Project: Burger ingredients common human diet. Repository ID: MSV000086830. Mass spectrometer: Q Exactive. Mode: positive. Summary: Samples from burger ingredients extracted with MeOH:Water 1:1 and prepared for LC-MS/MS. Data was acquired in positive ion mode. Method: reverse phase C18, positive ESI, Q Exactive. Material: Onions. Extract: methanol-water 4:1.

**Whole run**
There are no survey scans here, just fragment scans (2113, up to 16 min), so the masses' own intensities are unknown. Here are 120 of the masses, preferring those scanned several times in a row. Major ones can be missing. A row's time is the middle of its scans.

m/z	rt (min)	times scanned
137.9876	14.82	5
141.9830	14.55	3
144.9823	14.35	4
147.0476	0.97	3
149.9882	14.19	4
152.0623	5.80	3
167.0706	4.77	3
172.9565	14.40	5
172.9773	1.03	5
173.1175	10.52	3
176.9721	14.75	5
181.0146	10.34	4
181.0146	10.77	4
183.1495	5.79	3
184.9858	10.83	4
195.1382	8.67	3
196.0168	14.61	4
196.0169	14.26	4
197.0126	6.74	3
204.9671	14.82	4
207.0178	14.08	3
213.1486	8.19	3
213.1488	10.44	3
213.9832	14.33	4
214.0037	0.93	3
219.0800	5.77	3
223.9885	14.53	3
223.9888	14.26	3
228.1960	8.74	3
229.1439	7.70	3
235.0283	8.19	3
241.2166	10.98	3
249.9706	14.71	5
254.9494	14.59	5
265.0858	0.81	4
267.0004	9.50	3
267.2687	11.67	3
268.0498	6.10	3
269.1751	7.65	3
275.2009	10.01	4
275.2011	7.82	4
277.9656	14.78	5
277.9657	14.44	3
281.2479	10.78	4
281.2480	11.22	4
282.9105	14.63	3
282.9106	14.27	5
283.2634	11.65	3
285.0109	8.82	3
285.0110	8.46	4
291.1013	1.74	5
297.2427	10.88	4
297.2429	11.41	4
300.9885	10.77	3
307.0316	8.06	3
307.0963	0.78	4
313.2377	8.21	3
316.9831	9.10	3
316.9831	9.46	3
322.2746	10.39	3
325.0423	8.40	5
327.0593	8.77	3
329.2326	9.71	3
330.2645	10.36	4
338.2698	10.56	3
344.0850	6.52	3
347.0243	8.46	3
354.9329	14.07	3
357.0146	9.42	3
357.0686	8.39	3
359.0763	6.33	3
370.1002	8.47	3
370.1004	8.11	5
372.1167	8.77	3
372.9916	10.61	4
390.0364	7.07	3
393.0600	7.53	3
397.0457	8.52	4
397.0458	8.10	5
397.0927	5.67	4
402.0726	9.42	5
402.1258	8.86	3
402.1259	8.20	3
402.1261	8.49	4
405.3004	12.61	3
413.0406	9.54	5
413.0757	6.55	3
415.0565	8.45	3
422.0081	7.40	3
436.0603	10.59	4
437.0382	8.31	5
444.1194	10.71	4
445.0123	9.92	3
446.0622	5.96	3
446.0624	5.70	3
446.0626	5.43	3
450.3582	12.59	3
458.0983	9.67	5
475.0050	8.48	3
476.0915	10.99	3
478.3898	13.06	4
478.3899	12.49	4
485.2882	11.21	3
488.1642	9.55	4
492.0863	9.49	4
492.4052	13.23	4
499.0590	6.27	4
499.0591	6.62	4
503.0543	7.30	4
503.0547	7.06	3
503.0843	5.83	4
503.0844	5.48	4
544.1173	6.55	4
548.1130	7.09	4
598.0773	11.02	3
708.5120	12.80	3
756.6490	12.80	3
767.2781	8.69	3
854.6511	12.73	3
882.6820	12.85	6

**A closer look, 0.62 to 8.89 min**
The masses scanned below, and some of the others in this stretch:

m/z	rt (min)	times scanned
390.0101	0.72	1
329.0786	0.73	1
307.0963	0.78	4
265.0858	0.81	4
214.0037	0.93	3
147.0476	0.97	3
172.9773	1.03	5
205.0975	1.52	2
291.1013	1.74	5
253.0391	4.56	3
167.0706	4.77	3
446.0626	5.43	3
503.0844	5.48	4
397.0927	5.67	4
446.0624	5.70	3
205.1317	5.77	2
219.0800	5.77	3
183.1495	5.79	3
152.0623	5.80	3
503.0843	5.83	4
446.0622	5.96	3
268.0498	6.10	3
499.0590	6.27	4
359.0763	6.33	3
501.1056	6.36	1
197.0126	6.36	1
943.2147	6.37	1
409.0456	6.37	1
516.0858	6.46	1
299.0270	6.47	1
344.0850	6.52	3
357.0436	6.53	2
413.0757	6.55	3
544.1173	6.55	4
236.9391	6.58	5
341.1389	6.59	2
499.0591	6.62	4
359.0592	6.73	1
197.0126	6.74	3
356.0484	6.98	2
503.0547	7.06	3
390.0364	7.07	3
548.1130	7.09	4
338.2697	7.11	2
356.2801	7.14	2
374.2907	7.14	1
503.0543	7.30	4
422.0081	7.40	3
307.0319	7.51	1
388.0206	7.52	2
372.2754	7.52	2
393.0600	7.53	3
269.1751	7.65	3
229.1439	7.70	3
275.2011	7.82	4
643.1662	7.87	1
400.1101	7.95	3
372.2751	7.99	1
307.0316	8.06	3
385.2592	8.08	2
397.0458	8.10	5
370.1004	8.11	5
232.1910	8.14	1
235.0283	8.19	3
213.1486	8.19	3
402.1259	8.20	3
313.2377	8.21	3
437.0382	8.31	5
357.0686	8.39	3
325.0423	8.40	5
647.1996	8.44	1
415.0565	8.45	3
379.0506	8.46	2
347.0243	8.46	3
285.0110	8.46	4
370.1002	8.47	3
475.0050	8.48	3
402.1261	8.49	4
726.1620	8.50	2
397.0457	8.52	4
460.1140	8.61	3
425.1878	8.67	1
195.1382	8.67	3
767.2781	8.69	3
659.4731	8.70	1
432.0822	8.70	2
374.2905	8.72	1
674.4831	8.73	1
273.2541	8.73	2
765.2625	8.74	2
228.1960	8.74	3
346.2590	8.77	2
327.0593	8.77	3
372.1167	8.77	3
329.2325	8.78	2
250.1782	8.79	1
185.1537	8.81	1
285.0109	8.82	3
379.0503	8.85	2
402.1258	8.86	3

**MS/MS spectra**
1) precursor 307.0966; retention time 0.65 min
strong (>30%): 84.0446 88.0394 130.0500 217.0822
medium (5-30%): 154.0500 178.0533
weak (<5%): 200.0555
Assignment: Tentatively Glutamyl-S-(C3H5)-Cysteine sulfoxide, CC=C[S+]([O-])CC(NC(=O)CCC(N)C(=O)O)C(=O)O (C11H18N2O6S, [M+H]+). Estimated probability 0.60. Likely class: Carboxylic acids and derivatives.
Assigned peaks:
84.0446 C4H6NO+
88.0394 C3H6NO2+
130.0500 C5H8NO3+ (C6H11NO3S lost)
154.0500 C7H8NO3+ (C4H11NO3S lost)
178.0533 C6H12NO3S+ (C5H7NO3 lost)
200.0555 C8H10NO5+ (C3H9NOS lost)
217.0822 C8H13N2O5+ (C3H6OS lost)
Structure candidates for C11H18N2O6S [M+H]+, most likely first:
0.60 Glutamyl-S-(C3H5)-Cysteine sulfoxide, CC=C[S+]([O-])CC(NC(=O)CCC(N)C(=O)O)C(=O)O
0.40 not listed

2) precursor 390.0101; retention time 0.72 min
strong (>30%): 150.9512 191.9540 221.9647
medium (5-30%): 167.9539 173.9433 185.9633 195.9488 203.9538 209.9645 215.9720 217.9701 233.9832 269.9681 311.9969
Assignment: Likely inorganic or metal-containing ion. Estimated probability 0.80.

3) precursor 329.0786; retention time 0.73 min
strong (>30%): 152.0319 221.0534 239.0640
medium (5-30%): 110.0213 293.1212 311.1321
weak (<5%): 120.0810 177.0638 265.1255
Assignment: Elutes with scan 1, and the two masses fit one molecule, C11H18N2O6S, as [M+H]+ there and [M+Na]+ here. Tentatively Glutamyl-S-(C3H5)-Cysteine sulfoxide, CC=C[S+]([O-])CC(NC(=O)CCC(N)C(=O)O)C(=O)O (C11H18N2O6S, [M+Na]+). Estimated probability 0.56. Likely class: Carboxylic acids and derivatives. This ion alone may not settle the call.
Assigned peaks:
110.0213 C3H5NNaO2+
120.0810 C8H10N+
152.0319 C5H7NNaO3+ (C6H11NO3S lost)
177.0638 C7H10N2NaO2+ (C4H8O4S lost)
221.0534 C8H10N2NaO4+ (C3H8O2S lost)
239.0640 C8H12N2NaO5+ (C3H6OS lost)

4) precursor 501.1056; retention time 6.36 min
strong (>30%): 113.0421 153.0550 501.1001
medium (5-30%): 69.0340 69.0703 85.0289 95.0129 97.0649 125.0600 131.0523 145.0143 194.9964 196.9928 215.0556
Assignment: By mass alone: 153.0550 C8H9O3+, 125.0600 C7H9O2+, 97.0649 C6H9O+, 95.0129 C5H3O2+, 85.0289 C4H5O2+, 69.0703 C5H9+, 69.0340 C4H5O+.

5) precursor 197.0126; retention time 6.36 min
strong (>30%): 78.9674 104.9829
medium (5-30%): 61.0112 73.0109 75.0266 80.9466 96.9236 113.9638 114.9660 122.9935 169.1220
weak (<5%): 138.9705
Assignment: Ion formula probably C6H13OS3+. Estimated probability 0.87.
Assigned peaks:
61.0112 C2H5S+ (C4H8OS2 lost)
73.0109 C3H5S+ (C3H8OS2 lost)
75.0266 C3H7S+ (C3H6OS2 lost)
78.9674 CH3S2+ (C5H10OS lost)
80.9466 HOS2+ (C6H12S lost)
104.9829 C3H5S2+ (C3H8OS lost)
122.9935 C3H7OS2+ (C3H6S lost)
138.9705 C3H7S3+ (C3H6O lost)
Structure candidates for C6H12OS3 [M+H]+, most likely first:
0.09 C=CC[S+]([O-])C(CS)CS (in silico)
0.03 CC=CSSSCC(C)O (in silico)
0.88 not listed

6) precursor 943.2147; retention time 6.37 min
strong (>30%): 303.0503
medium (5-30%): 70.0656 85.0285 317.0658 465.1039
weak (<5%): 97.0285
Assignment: By mass alone: 85.0285 C4H5O2+, 70.0656 C4H8N+.

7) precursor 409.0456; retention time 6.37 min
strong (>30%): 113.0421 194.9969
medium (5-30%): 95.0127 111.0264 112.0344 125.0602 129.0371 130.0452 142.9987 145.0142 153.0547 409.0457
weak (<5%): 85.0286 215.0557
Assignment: Tentative formulas, best first: C15H13N4O8S+ 0.58. The first would be C15H12N4O8S as [M+H]+. Assuming C15H13N4O8S+: assigned product ions: 153.0547 C8H9O3+, 142.9987 C5H3O5+, 125.0602 C7H9O2+, 111.0264 C6H7S+, 95.0127 C5H3O2+, 85.0286 C4H5O2+.

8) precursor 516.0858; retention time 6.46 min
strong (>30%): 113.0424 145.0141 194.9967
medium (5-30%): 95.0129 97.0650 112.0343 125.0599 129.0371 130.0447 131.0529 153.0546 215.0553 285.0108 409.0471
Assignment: By mass alone: 153.0546 C8H9O3+, 125.0599 C7H9O2+, 97.0650 C6H9O+, 95.0129 C5H3O2+.

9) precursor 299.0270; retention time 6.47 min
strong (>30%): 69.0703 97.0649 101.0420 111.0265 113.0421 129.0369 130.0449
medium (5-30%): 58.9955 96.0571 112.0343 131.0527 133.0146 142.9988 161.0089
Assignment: Tentative formulas, best first: C10H11N4O3S2+ 0.89. The first would be C10H10N4O3S2 as [M+H]+. Assuming C10H11N4O3S2+: assigned product ions: 142.9988 C6H7S2+, 129.0369 C6H9OS+, 113.0421 C6H9S+, 111.0265 C6H7S+, 97.0649 C6H9O+, 58.9955 C2H3S+.

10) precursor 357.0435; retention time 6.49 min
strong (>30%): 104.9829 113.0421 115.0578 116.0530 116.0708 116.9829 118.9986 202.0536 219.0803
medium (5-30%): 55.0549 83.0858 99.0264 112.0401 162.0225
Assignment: By mass alone: 116.0708 C5H10NO2+, 83.0858 C6H11+. Tentative formulas, best first: C10H17N2O8S2+ 0.09.

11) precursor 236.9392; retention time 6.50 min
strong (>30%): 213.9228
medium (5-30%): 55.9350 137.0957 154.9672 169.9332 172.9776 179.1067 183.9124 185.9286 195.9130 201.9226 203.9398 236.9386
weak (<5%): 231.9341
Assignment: Likely inorganic or metal-containing ion. Estimated probability 0.80.

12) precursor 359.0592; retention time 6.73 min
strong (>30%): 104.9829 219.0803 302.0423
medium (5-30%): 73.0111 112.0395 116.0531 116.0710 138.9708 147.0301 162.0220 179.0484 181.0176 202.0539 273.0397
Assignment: By mass alone: 116.0710 C5H10NO2+, 112.0395 C5H6NO2+.

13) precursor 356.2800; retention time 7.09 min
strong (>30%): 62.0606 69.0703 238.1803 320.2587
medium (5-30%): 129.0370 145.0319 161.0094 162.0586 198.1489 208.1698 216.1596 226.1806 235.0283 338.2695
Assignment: A weak lead: NAE 18:2;O2, C20H37NO4, [M+H]+. Estimated probability 0.54.
Assigned peaks:
62.0606 C2H8NO+
69.0703 C5H9+
198.1489 C11H20NO2+ (C9H18O2 lost)
208.1698 C13H22NO+ (C7H16O3 lost)
216.1596 C11H22NO3+ (C9H16O lost)
226.1806 C13H24NO2+ (C7H14O2 lost)
238.1803 C14H24NO2+ (C6H14O2 lost)
320.2587 C20H34NO2+ (2 H2O lost)
338.2695 C20H36NO3+ (H2O lost)

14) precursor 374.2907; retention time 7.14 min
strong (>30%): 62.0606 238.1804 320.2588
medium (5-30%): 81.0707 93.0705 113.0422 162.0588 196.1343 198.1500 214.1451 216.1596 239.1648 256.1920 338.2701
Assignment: A weak lead: NAE 18:1;O3, C20H39NO5, [M+H]+. Estimated probability 0.77.
Assigned peaks:
62.0606 C2H8NO+
81.0707 C6H9+
93.0705 C7H9+
196.1343 C11H18NO2+
198.1500 C11H20NO2+ (C9H20O3 lost)
216.1596 C11H22NO3+ (C9H18O2 lost)
256.1920 C14H26NO3+ (C6H14O2 lost)
320.2588 C20H34NO2+ (3 H2O lost)
338.2701 C20H36NO3+ (2 H2O lost)

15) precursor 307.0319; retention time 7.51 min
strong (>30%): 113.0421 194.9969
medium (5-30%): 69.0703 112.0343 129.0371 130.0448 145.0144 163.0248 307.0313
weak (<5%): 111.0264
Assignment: By mass alone: 69.0703 C5H9+. Tentative formulas, best first: C12H11N4O2S2+ 0.64. The first would be C12H10N4O2S2 as [M+H]+.

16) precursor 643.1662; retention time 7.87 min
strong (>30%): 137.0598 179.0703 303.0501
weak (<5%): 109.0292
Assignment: The ion is C31H31O15+. Estimated probability 0.97.
Assigned peaks:
109.0292 C6H5O2+
137.0598 C8H9O2+
179.0703 C10H11O3+
303.0501 C15H11O7+

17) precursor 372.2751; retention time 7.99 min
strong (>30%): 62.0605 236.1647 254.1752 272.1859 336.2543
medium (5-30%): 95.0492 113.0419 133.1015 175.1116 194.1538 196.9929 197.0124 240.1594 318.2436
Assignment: Ion C20H38NO5+, likely [M+H]+ of C20H37NO5; structure open. Estimated probability 0.93.
Assigned peaks:
62.0605 C2H8NO+
95.0492 C6H7O+
133.1015 C10H13+
175.1116 C12H15O+
194.1538 C12H20NO+ (C8H18O4 lost)
240.1594 C13H22NO3+ (C7H16O2 lost)
254.1752 C14H24NO3+ (C6H14O2 lost)
272.1859 C14H26NO4+ (C6H12O lost)
318.2436 C20H32NO2+ (3 H2O lost)
336.2543 C20H34NO3+ (2 H2O lost)

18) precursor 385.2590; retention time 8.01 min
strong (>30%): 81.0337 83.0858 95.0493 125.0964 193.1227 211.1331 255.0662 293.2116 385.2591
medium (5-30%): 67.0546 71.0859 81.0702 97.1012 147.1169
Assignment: The ion is C21H37O6+. Estimated probability 0.98.
Assigned peaks:
67.0546 C5H7+
71.0859 C5H11+
81.0337 C5H5O+
81.0702 C6H9+
83.0858 C6H11+
95.0493 C6H7O+
97.1012 C7H13+
125.0964 C8H13O+
147.1169 C11H15+
193.1227 C12H17O2+ (C9H20O4 lost)
211.1331 C12H19O3+ (C9H18O3 lost)
293.2116 C18H29O3+ (C3H8O3 lost)
385.2591 precursor

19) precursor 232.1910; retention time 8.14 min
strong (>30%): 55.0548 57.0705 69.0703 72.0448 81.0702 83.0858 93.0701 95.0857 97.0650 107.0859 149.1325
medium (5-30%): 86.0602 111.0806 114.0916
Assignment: The ion is C12H26NO3+. Estimated probability 0.91.
Assigned peaks:
55.0548 C4H7+ (C8H19NO3 lost)
57.0705 C4H9+ (C8H17NO3 lost)
69.0703 C5H9+ (C7H17NO3 lost)
72.0448 C3H6NO+ (C9H20O2 lost)
81.0702 C6H9+
83.0858 C6H11+ (C6H15NO3 lost)
86.0602 C4H8NO+ (C8H18O2 lost)
93.0701 C7H9+
95.0857 C7H11+
97.0650 C6H9O+
107.0859 C8H11+
111.0806 C7H11O+
114.0916 C6H12NO+ (C6H14O2 lost)
149.1325 C11H17+

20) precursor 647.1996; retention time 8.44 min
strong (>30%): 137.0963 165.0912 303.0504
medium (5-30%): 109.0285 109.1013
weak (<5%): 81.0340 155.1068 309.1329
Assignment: The ion is C31H35O15+. Estimated probability 0.97.
Assigned peaks:
81.0340 C5H5O+
109.0285 C6H5O2+
109.1013 C8H13+
137.0963 C9H13O+
155.1068 C9H15O2+
165.0912 C10H13O2+
303.0504 C15H11O7+
309.1329 C16H21O6+

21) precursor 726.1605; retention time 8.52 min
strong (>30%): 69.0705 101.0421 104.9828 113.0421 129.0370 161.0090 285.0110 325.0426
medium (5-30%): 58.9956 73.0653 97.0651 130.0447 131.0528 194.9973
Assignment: By mass alone: 97.0651 C6H9O+, 73.0653 C4H9O+, 69.0705 C5H9+.

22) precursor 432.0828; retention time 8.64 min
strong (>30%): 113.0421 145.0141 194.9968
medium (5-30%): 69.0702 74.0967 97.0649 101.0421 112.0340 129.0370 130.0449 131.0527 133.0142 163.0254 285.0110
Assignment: By mass alone: 97.0649 C6H9O+, 74.0967 C4H12N+, 69.0702 C5H9+.

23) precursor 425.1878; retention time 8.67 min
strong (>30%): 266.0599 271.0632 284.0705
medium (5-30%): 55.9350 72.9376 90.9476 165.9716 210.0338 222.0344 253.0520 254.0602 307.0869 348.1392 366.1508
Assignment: Probably not a sample metabolite as such: iron adduct ion, FeC17H38N2O4Cl+. Estimated probability 0.59.

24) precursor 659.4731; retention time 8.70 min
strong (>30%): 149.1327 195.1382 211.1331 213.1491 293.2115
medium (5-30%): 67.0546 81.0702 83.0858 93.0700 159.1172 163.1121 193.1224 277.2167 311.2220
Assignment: Tentative formulas, best first: C36H67O10+ 0.85. The first would be C36H66O10 as [M+H]+. Assuming C36H67O10+: fragments: 311.2220 C18H31O4+, 293.2115 C18H29O3+, 277.2167 C18H29O2+, 213.1491 C12H21O3+, 211.1331 C12H19O3+, 195.1382 C12H19O2+, 193.1224 C12H17O2+, 163.1121 C11H15O+, 159.1172 C12H15+, 149.1327 C11H17+, 93.0700 C7H9+, 83.0858 C6H11+, 81.0702 C6H9+, 67.0546 C5H7+.

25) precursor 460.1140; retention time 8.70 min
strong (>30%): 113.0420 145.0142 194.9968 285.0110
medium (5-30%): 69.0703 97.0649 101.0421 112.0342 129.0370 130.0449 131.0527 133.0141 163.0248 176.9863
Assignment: By mass alone: 97.0649 C6H9O+, 69.0703 C5H9+.

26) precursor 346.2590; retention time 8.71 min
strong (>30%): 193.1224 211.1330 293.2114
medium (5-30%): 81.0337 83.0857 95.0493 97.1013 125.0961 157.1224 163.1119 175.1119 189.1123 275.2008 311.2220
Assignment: Ion C18H36NO5+, likely [M+NH4]+ of C18H32O5; structure open. Estimated probability 0.98.
Assigned peaks:
81.0337 C5H5O+
83.0857 C6H11+
95.0493 C6H7O+
97.1013 C7H13+
125.0961 C8H13O+
157.1224 C9H17O2+ (C9H19NO3 lost)
163.1119 C11H15O+
175.1119 C12H15O+
189.1123 C9H17O4+ (C9H19NO lost)
275.2008 C18H27O2+
293.2114 C18H29O3+ (2 H2O + NH3 lost)
311.2220 C18H31O4+ (H2O + NH3 lost)

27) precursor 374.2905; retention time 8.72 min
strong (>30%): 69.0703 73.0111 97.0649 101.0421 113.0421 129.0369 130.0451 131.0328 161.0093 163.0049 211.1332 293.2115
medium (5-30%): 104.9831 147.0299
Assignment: Ion formula probably C20H40NO5+. Much of the strong signal is not assigned to this ion.

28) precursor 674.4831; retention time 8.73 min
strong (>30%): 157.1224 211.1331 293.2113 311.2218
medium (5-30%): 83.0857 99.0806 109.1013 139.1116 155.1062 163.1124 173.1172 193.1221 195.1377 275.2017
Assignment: Appears at about the same time as scan 26, and together they fit one molecule, C18H32O5, as [M+NH4]+ there and [2M+NH4]+ here. So this ion is probably C36H68NO10+.
Assigned peaks:
83.0857 C6H11+
99.0806 C6H11O+
109.1013 C8H13+
139.1116 C9H15O+
155.1062 C9H15O2+
157.1224 C9H17O2+
163.1124 C11H15O+
173.1172 C9H17O3+
193.1221 C12H17O2+
195.1377 C12H19O2+
211.1331 C12H19O3+
275.2017 C18H27O2+
293.2113 C18H29O3+
311.2218 C18H31O4+

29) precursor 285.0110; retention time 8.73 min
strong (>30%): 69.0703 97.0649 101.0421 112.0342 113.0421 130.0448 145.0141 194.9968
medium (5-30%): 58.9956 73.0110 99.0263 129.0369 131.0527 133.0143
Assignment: By mass alone: 69.0703 C5H9+. Tentative formulas, best first: C9H9N4O3S2+ 0.44.

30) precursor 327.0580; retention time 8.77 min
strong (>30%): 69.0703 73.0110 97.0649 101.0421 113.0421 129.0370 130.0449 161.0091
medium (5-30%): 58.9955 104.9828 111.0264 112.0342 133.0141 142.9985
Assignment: By mass alone: 97.0649 C6H9O+, 69.0703 C5H9+. Tentative formulas, best first: C12H15N4O3S2+ 0.22.

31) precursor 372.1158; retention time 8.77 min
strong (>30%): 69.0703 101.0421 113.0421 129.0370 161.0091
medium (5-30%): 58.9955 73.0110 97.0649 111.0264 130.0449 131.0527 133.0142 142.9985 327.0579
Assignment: Mass differences fit C2H7N to 327.0579. By mass alone: 97.0649 C6H9O+, 69.0703 C5H9+.

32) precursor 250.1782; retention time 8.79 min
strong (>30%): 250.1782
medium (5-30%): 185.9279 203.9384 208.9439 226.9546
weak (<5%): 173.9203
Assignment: The ion is C13H25NNaO2+. This ion alone may not settle the call.

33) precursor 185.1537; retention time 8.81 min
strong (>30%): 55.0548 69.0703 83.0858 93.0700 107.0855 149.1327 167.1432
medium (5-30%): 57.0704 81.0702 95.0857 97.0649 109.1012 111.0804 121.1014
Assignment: Likely delta-Undecalactone, CCCCCCC1CCCC(=O)O1 or a close isomer (C11H20O2, [M+H]+). Estimated probability 0.79.
Assigned peaks:
55.0548 C4H7+ (C7H14O2 lost)
57.0704 C4H9+ (C7H12O2 lost)
69.0703 C5H9+ (C6H12O2 lost)
81.0702 C6H9+ (C5H12O2 lost)
83.0858 C6H11+ (C5H10O2 lost)
93.0700 C7H9+
95.0857 C7H11+ (C4H10O2 lost)
97.0649 C6H9O+ (C5H12O lost)
107.0855 C8H11+
109.1012 C8H13+ (C3H8O2 lost)
111.0804 C7H11O+ (C4H10O lost)
121.1014 C9H13+
149.1327 C11H17+ (2 H2O lost)
167.1432 C11H19O+ (H2O lost)
Structure candidates, most likely first:
0.31 delta-Undecalactone, CCCCCCC1CCCC(=O)O1 as [M+H]+
0.06 11-hydroxyundecanoic acid, O=C(O)CCCCCCCCCCO as [M+H-H2O]+
0.04 CCCCCCC1(C)CCC(=O)O1 as [M+H]+
0.59 not listed

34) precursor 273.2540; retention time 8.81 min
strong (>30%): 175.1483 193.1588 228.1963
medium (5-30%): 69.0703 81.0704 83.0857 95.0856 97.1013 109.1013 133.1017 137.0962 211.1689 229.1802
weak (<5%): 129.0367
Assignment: Mass differences fit C2H7N to 228.1963. By mass alone: 109.1013 C8H13+, 97.1013 C7H13+, 95.0856 C7H11+, 83.0857 C6H11+, 81.0704 C6H9+, 69.0703 C5H9+. Tentative formulas, best first: C15H33N2O2+ 0.31.

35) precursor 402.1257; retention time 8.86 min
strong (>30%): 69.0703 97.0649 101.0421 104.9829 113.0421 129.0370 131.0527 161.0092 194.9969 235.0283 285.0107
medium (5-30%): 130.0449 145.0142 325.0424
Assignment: By mass alone: 97.0649 C6H9O+, 69.0703 C5H9+. Tentative formulas, best first: C14H28NO8S2+ 0.40.

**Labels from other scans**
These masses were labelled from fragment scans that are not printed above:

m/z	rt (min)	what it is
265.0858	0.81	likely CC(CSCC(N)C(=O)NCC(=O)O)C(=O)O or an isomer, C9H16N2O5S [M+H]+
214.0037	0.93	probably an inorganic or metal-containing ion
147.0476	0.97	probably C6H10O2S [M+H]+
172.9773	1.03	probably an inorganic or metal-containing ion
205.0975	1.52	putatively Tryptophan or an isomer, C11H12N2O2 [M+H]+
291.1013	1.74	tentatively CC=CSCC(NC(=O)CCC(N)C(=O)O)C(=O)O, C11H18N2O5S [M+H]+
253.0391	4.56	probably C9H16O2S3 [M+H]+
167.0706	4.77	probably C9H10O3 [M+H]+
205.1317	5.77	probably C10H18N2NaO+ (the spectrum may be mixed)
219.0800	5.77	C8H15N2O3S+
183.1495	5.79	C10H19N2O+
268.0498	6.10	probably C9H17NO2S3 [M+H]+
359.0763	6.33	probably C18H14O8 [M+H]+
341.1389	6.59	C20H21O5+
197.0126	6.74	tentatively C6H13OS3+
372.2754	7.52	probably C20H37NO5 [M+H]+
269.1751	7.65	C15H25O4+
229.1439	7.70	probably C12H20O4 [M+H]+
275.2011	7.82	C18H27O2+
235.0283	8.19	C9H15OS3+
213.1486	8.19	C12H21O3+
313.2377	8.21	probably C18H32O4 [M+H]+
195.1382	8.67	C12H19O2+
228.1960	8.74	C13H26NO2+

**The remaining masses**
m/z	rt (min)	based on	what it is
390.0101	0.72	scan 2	probably an inorganic or metal-containing ion
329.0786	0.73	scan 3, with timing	probably [M+Na]+ of the molecule that gives 307.0963 (tentatively Glutamyl-S-(C3H5)-Cysteine sulfoxide)
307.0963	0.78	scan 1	tentatively Glutamyl-S-(C3H5)-Cysteine sulfoxide, C11H18N2O6S [M+H]+
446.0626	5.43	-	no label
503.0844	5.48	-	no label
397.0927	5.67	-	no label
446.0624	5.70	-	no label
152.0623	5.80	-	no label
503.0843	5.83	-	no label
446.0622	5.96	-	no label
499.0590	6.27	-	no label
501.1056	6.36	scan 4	no label
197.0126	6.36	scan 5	tentatively C6H13OS3+
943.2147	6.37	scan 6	no label
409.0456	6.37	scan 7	no label
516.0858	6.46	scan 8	no label
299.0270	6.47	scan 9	no label
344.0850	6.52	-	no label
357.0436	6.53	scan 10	no label
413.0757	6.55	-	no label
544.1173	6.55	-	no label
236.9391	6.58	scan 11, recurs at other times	probably an inorganic or metal-containing ion (perhaps background, or a peak's tail)
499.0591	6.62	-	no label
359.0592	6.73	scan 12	no label
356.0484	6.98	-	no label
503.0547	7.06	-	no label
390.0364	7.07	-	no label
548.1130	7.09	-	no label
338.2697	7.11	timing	probably [M+H-H2O]+ of the molecule that gives 356.2801 (tentatively NAE 18:2;O2)
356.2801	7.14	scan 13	tentatively NAE 18:2;O2, C20H37NO4 [M+H]+
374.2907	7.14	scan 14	tentatively NAE 18:1;O3, C20H39NO5 [M+H]+
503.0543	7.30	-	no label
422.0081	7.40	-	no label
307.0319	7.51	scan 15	no label
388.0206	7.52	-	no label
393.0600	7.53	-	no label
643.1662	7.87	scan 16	C31H31O15+
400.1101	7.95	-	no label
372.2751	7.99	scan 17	probably C20H37NO5 [M+H]+
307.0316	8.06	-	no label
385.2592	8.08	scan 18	C21H37O6+
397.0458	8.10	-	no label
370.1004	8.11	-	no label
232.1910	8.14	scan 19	C12H26NO3+
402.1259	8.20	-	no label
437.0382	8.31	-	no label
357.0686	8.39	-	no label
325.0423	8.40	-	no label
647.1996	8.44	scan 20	C31H35O15+
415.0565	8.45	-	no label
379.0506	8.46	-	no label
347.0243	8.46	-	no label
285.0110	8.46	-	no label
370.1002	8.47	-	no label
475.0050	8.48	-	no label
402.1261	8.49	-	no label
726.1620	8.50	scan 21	no label
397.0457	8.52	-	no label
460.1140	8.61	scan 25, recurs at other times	no label (perhaps background, or a peak's tail)
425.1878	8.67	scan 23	probably an iron adduct ion
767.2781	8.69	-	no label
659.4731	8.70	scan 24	no label
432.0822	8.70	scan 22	no label
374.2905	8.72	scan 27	tentatively C20H40NO5+ (the spectrum may be mixed)
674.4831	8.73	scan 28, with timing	probably [2M+NH4]+ of the molecule that gives 346.2590 (C18H32O5)
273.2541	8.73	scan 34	no label
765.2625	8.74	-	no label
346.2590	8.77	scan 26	probably C18H32O5 [M+NH4]+
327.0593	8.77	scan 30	no label
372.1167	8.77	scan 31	no label
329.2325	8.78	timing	probably [M+H]+ of the molecule that gives 346.2590 (C18H32O5)
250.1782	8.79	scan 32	probably C13H25NNaO2+
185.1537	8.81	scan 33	likely delta-Undecalactone or an isomer, C11H20O2 [M+H]+
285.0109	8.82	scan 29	no label
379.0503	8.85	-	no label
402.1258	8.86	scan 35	no label

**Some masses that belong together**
- At 0.78 min, 2 masses probably come from one molecule, tentatively Glutamyl-S-(C3H5)-Cysteine sulfoxide (C11H18N2O6S): 307.0963 [M+H]+ and 329.0786 [M+Na]+.
- At 7.14 min, 2 masses probably come from one molecule, tentatively NAE 18:2;O2 (C20H37NO4): 356.2801 [M+H]+ and 338.2697 [M+H-H2O]+.
- At 8.77 min, 3 masses probably come from one molecule, C18H32O5: 346.2590 [M+NH4]+, 329.2325 [M+H]+ and 674.4831 [2M+NH4]+.